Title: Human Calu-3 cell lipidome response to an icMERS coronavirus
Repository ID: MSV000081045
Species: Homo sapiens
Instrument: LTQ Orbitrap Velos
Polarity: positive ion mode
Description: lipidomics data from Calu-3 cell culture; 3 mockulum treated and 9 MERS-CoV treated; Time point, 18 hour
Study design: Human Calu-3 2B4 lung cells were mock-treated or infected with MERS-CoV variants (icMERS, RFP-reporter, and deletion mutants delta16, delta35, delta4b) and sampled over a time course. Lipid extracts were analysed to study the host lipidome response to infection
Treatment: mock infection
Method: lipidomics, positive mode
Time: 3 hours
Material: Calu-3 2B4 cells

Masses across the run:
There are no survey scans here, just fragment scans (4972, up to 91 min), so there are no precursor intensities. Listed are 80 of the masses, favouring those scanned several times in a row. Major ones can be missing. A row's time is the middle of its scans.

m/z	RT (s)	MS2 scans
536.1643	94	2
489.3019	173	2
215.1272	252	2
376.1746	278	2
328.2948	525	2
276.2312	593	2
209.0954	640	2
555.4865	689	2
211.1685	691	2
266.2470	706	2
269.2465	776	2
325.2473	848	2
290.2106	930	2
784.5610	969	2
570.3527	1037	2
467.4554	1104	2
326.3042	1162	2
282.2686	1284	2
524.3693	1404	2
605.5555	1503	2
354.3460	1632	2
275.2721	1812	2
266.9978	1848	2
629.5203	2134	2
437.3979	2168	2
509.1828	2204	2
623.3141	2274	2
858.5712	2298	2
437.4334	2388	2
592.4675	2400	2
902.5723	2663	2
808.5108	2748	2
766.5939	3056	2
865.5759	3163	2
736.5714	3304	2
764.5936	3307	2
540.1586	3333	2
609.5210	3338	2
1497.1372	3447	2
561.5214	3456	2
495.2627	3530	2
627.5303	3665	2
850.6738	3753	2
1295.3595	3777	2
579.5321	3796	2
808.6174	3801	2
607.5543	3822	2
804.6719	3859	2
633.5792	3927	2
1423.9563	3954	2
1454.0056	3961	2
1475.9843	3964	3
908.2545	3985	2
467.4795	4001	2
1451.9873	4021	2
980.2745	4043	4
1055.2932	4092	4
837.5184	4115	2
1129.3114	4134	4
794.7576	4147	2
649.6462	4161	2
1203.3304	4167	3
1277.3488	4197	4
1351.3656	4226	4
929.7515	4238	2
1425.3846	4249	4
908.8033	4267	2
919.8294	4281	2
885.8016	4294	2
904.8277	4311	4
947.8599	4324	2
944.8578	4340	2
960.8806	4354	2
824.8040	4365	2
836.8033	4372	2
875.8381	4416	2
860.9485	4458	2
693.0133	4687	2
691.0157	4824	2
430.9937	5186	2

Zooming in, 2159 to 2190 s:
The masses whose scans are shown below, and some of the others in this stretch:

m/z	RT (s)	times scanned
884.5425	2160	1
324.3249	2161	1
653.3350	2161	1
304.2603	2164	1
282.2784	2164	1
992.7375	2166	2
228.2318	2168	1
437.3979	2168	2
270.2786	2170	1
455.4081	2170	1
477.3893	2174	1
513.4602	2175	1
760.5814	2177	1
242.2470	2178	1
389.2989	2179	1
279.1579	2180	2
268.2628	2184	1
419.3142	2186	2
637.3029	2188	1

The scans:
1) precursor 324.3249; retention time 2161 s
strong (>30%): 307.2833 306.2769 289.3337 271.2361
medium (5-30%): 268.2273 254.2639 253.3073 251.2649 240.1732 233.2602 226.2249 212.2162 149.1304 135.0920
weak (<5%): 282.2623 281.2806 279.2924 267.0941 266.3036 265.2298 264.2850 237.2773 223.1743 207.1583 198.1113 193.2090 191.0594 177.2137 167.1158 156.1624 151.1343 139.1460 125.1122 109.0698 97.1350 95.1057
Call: The ion is C21H42NO+. A better scan would help confirm this. Some main peaks are unassigned, so the spectrum may be mixed.

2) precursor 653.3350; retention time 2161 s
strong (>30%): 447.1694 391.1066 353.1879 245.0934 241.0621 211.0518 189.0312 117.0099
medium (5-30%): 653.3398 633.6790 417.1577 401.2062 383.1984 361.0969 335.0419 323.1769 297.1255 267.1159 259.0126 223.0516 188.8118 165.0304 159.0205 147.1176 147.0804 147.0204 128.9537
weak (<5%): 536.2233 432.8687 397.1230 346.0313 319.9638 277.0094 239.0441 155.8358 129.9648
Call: Tentative composition C34H55O8P2+.
Assigned peaks:
  653.3398 = C34H55O8P2+ (precursor)
  447.1694 = C20H33O7P2+
  417.1577 = C19H31O6P2+
  391.1066 = C16H25O7P2+
  383.1984 = C20H32O5P+
  361.0969 = C15H23O6P2+
  353.1879 = C19H30O4P+
  323.1769 = C18H28O3P+
  297.1255 = C15H22O4P+
  267.1159 = C21H15+
  259.0126 = C6H13O7P2+
  245.0934 = C11H18O4P+
  241.0621 = C11H14O4P+
  239.0441 = C4H17O7P2+
  223.0516 = C11H12O3P+
  211.0518 = C10H12O3P+
  189.0312 = C7H10O4P+
  165.0304 = C5H10O4P+
  159.0205 = C6H8O3P+
  147.1176 = C11H15+
  147.0804 = C10H11O+
  147.0204 = C5H8O3P+

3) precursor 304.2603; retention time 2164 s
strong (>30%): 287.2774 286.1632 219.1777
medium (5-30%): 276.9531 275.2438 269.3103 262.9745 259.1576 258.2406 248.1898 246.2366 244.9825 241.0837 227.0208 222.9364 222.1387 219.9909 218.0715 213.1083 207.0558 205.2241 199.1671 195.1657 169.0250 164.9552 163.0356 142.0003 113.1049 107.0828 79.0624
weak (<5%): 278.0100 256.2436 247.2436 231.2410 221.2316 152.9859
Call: The ion is C18H35NNaO+. Another ion of the same compound would help confirm this. Some main peaks are unassigned, so the spectrum may be mixed.

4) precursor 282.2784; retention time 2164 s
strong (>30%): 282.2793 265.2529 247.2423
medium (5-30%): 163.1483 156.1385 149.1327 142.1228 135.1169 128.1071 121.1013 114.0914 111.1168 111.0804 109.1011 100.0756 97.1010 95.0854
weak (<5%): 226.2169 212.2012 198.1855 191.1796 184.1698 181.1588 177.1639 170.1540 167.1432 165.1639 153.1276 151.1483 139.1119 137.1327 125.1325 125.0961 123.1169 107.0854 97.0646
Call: A weak lead: FA 18:1 amide, C18H35NO, [M+H]+.
Assigned peaks:
  282.2793 = C18H36NO+ (precursor)
  265.2529 = C18H33O+ loss of NH3
  247.2423 = C18H31+ loss of H2O + NH3
  226.2169 = C14H28NO+ loss of C4H8
  212.2012 = C13H26NO+ loss of C5H10
  198.1855 = C12H24NO+ loss of C6H12
  184.1698 = C11H22NO+ loss of C7H14
  181.1588 = C12H21O+
  170.1540 = C10H20NO+
  167.1432 = C11H19O+
  165.1639 = C12H21+
  156.1385 = C9H18NO+
  153.1276 = C10H17O+
  151.1483 = C11H19+
  149.1327 = C11H17+
  142.1228 = C8H16NO+
  139.1119 = C9H15O+
  137.1327 = C10H17+
  135.1169 = C10H15+
  128.1071 = C7H14NO+
  125.1325 = C9H17+
  125.0961 = C8H13O+
  123.1169 = C9H15+
  121.1013 = C9H13+
  114.0914 = C6H12NO+
  111.1168 = C8H15+
  111.0804 = C7H11O+
  109.1011 = C8H13+
  107.0854 = C8H11+
  100.0756 = C5H10NO+
  97.1010 = C7H13+
  97.0646 = C6H9O+
  95.0854 = C7H11+

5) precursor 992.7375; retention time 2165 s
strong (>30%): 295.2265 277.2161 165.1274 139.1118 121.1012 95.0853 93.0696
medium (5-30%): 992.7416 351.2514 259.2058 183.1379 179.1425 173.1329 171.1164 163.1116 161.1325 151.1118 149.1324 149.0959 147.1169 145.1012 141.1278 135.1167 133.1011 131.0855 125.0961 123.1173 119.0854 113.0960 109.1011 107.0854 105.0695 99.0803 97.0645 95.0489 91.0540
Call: Tentative composition C57H102NO12+.
Assigned peaks:
  992.7416 = C57H102NO12+ (precursor)
  351.2514 = C21H35O4+
  295.2265 = C18H31O3+
  277.2161 = C18H29O2+
  259.2058 = C18H27O+
  183.1379 = C11H19O2+
  179.1425 = C12H19O+
  173.1329 = C13H17+
  171.1164 = C13H15+
  165.1274 = C11H17O+
  163.1116 = C11H15O+
  161.1325 = C12H17+
  151.1118 = C10H15O+
  149.1324 = C11H17+
  149.0959 = C10H13O+
  147.1169 = C11H15+
  145.1012 = C11H13+
  141.1278 = C9H17O+
  139.1118 = C9H15O+
  135.1167 = C10H15+
  133.1011 = C10H13+
  131.0855 = C10H11+
  125.0961 = C8H13O+
  123.1173 = C9H15+
  121.1012 = C9H13+
  119.0854 = C9H11+
  113.0960 = C7H13O+
  109.1011 = C8H13+
  107.0854 = C8H11+
  105.0695 = C8H9+
  99.0803 = C6H11O+
  97.0645 = C6H9O+
  95.0853 = C7H11+
  95.0489 = C6H7O+
  93.0696 = C7H9+
  91.0540 = C7H7+

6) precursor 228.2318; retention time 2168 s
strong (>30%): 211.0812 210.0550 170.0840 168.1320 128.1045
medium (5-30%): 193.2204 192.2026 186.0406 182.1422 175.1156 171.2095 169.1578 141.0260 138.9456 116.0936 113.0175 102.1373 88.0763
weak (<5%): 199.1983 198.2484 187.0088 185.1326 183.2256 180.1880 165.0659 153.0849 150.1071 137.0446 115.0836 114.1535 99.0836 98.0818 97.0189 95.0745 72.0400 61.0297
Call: Tentative composition C14H30NO+. A better scan would help confirm this. Some main peaks are unassigned, so the spectrum may be mixed.

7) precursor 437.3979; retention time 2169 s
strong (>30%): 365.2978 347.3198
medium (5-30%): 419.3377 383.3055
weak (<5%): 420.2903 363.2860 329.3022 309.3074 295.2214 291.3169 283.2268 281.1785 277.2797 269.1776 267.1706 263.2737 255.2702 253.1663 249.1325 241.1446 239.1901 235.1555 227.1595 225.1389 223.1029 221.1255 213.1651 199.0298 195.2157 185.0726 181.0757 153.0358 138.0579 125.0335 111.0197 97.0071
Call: Tentative composition C28H53O3+. A better scan would help confirm this. Some main peaks are unassigned, so the spectrum may be mixed.

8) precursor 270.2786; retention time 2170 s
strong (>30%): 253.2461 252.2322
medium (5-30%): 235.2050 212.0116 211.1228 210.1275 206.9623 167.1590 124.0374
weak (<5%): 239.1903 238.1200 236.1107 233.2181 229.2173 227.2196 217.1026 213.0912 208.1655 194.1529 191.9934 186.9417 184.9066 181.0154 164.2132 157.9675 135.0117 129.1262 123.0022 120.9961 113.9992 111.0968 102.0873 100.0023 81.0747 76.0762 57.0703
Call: Tentative composition C17H36NO+. A better scan would help confirm this. Some main peaks are unassigned, so the spectrum may be mixed.

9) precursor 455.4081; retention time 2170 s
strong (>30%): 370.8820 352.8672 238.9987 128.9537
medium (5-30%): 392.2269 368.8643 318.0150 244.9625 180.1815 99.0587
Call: Tentative composition C28H55O4+. A better scan would help confirm this.

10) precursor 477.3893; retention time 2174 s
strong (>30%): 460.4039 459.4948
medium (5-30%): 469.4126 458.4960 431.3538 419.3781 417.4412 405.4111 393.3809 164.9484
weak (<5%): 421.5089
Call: Tentative composition C28H54NaO4+. Another ion of the same compound would help confirm this.

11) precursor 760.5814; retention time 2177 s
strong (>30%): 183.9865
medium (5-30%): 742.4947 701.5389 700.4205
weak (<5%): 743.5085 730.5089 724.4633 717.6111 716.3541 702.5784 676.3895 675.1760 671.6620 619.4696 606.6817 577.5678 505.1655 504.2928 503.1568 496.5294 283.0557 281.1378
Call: Tentative composition C42H83NO8P+. A better scan would help confirm this.

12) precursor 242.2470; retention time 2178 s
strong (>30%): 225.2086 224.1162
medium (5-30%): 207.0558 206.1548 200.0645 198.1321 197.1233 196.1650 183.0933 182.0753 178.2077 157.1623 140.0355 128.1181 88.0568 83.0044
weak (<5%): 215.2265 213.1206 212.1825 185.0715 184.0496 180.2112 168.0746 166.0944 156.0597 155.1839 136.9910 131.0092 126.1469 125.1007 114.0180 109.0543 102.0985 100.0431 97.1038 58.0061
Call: Tentative composition C15H32NO+. Some main peaks are unassigned, so the spectrum may be mixed.

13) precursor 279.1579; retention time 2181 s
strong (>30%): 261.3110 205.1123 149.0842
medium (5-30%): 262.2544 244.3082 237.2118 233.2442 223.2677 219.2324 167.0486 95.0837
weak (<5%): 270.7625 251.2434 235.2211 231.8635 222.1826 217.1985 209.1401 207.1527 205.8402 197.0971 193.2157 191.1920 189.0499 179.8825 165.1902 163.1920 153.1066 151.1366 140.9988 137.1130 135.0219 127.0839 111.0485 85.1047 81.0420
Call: The ion is C16H23O4+. A better scan would help confirm this. Some main peaks are unassigned, so the spectrum may be mixed.

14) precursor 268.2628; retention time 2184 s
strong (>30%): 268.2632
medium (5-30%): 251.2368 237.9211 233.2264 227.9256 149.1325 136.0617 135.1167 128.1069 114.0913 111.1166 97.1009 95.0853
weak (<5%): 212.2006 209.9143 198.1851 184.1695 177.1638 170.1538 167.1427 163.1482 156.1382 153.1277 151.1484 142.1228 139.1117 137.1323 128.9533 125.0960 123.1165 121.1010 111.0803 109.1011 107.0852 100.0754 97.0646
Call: Probably FA 17:1 amide, C17H33NO, as [M+H]+.
Assigned peaks:
  268.2632 = C17H34NO+ (precursor)
  251.2368 = C17H31O+ loss of NH3
  233.2264 = C17H29+ loss of H2O + NH3
  212.2006 = C13H26NO+ loss of C4H8
  198.1851 = C12H24NO+ loss of C5H10
  184.1695 = C11H22NO+ loss of C6H12
  170.1538 = C10H20NO+ loss of C7H14
  167.1427 = C11H19O+
  156.1382 = C9H18NO+
  153.1277 = C10H17O+
  151.1484 = C11H19+
  142.1228 = C8H16NO+
  139.1117 = C9H15O+
  137.1323 = C10H17+
  135.1167 = C10H15+
  128.1069 = C7H14NO+
  125.0960 = C8H13O+
  123.1165 = C9H15+
  121.1010 = C9H13+
  114.0913 = C6H12NO+
  111.1166 = C8H15+
  111.0803 = C7H11O+
  109.1011 = C8H13+
  107.0852 = C8H11+
  100.0754 = C5H10NO+
  97.1009 = C7H13+
  97.0646 = C6H9O+
  95.0853 = C7H11+

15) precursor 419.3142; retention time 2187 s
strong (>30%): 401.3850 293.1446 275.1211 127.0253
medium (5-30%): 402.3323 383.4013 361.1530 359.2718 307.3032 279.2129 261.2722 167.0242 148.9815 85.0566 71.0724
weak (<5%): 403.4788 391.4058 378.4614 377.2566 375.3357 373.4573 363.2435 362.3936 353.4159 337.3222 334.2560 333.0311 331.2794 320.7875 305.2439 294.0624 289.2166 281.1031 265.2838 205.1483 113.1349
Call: The ion is C26H43O4+. A better scan would help confirm this. Some main peaks are unassigned, so the spectrum may be mixed.

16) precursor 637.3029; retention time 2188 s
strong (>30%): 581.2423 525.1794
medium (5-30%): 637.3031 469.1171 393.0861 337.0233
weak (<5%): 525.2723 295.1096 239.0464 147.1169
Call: [M+H]+ of C33H50O8P2; best candidate, uncertain: CC(C)(C)c1ccc(OP2(=O)OCC3(CO2)COP(=O)(Oc2ccc(C(C)(C)C)cc2C(C)(C)C)OC3)c(C(C)(C)C)c1. A better scan would help confirm this.
Structure candidates for C33H50O8P2 [M+H]+, most likely first:
  0.57 CC(C)(C)c1ccc(OP2(=O)OCC3(CO2)COP(=O)(Oc2ccc(C(C)(C)C)cc2C(C)(C)C)OC3)c(C(C)(C)C)c1
  0.43 something else
Assigned peaks:
  637.3031 = C33H51O8P2+ (precursor)
  581.2423 = C29H43O8P2+ loss of C4H8
  525.1794 = C25H35O8P2+
  469.1171 = C21H27O8P2+
  393.0861 = C15H23O8P2+
  337.0233 = C11H15O8P2+

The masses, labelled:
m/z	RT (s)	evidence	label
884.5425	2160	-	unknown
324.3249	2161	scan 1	probably C21H42NO+ (the spectrum may be mixed)
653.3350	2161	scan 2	tentatively C34H55O8P2+
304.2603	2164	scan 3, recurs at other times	probably C18H35NNaO+ (the spectrum may be mixed) (perhaps background, or a peak's tail)
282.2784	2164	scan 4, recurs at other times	tentatively FA 18:1 amide, C18H35NO [M+H]+, usually a lab contaminant (perhaps background, or a peak's tail)
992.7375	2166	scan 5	tentatively C57H102NO12+
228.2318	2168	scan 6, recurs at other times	tentatively C14H30NO+ (the spectrum may be mixed) (perhaps background, or a peak's tail)
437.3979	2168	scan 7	tentatively C28H53O3+ (the spectrum may be mixed)
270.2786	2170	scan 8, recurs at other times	tentatively C17H36NO+ (the spectrum may be mixed) (perhaps background, or a peak's tail)
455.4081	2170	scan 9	tentatively C28H55O4+
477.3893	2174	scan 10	tentatively C28H54NaO4+
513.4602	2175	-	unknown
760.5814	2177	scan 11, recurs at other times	tentatively C42H83NO8P+ (perhaps background, or a peak's tail)
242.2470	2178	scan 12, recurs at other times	tentatively C15H32NO+ (the spectrum may be mixed) (perhaps background, or a peak's tail)
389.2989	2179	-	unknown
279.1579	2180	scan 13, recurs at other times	probably C16H23O4+ (the spectrum may be mixed) (perhaps background, or a peak's tail)
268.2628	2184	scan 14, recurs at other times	likely FA 17:1 amide, C17H33NO [M+H]+, usually a lab contaminant (perhaps background, or a peak's tail)
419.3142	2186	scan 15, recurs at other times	probably C26H43O4+ (the spectrum may be mixed) (perhaps background, or a peak's tail)
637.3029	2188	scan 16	tentatively CC(C)(C)c1ccc(OP2(=O)OCC3(CO2)COP(=O)(Oc2ccc(C(C)(C)C)cc2C(C)(C)C)OC3)c(C(C)(C)C)c1, C33H50O8P2 [M+H]+, usually a lab contaminant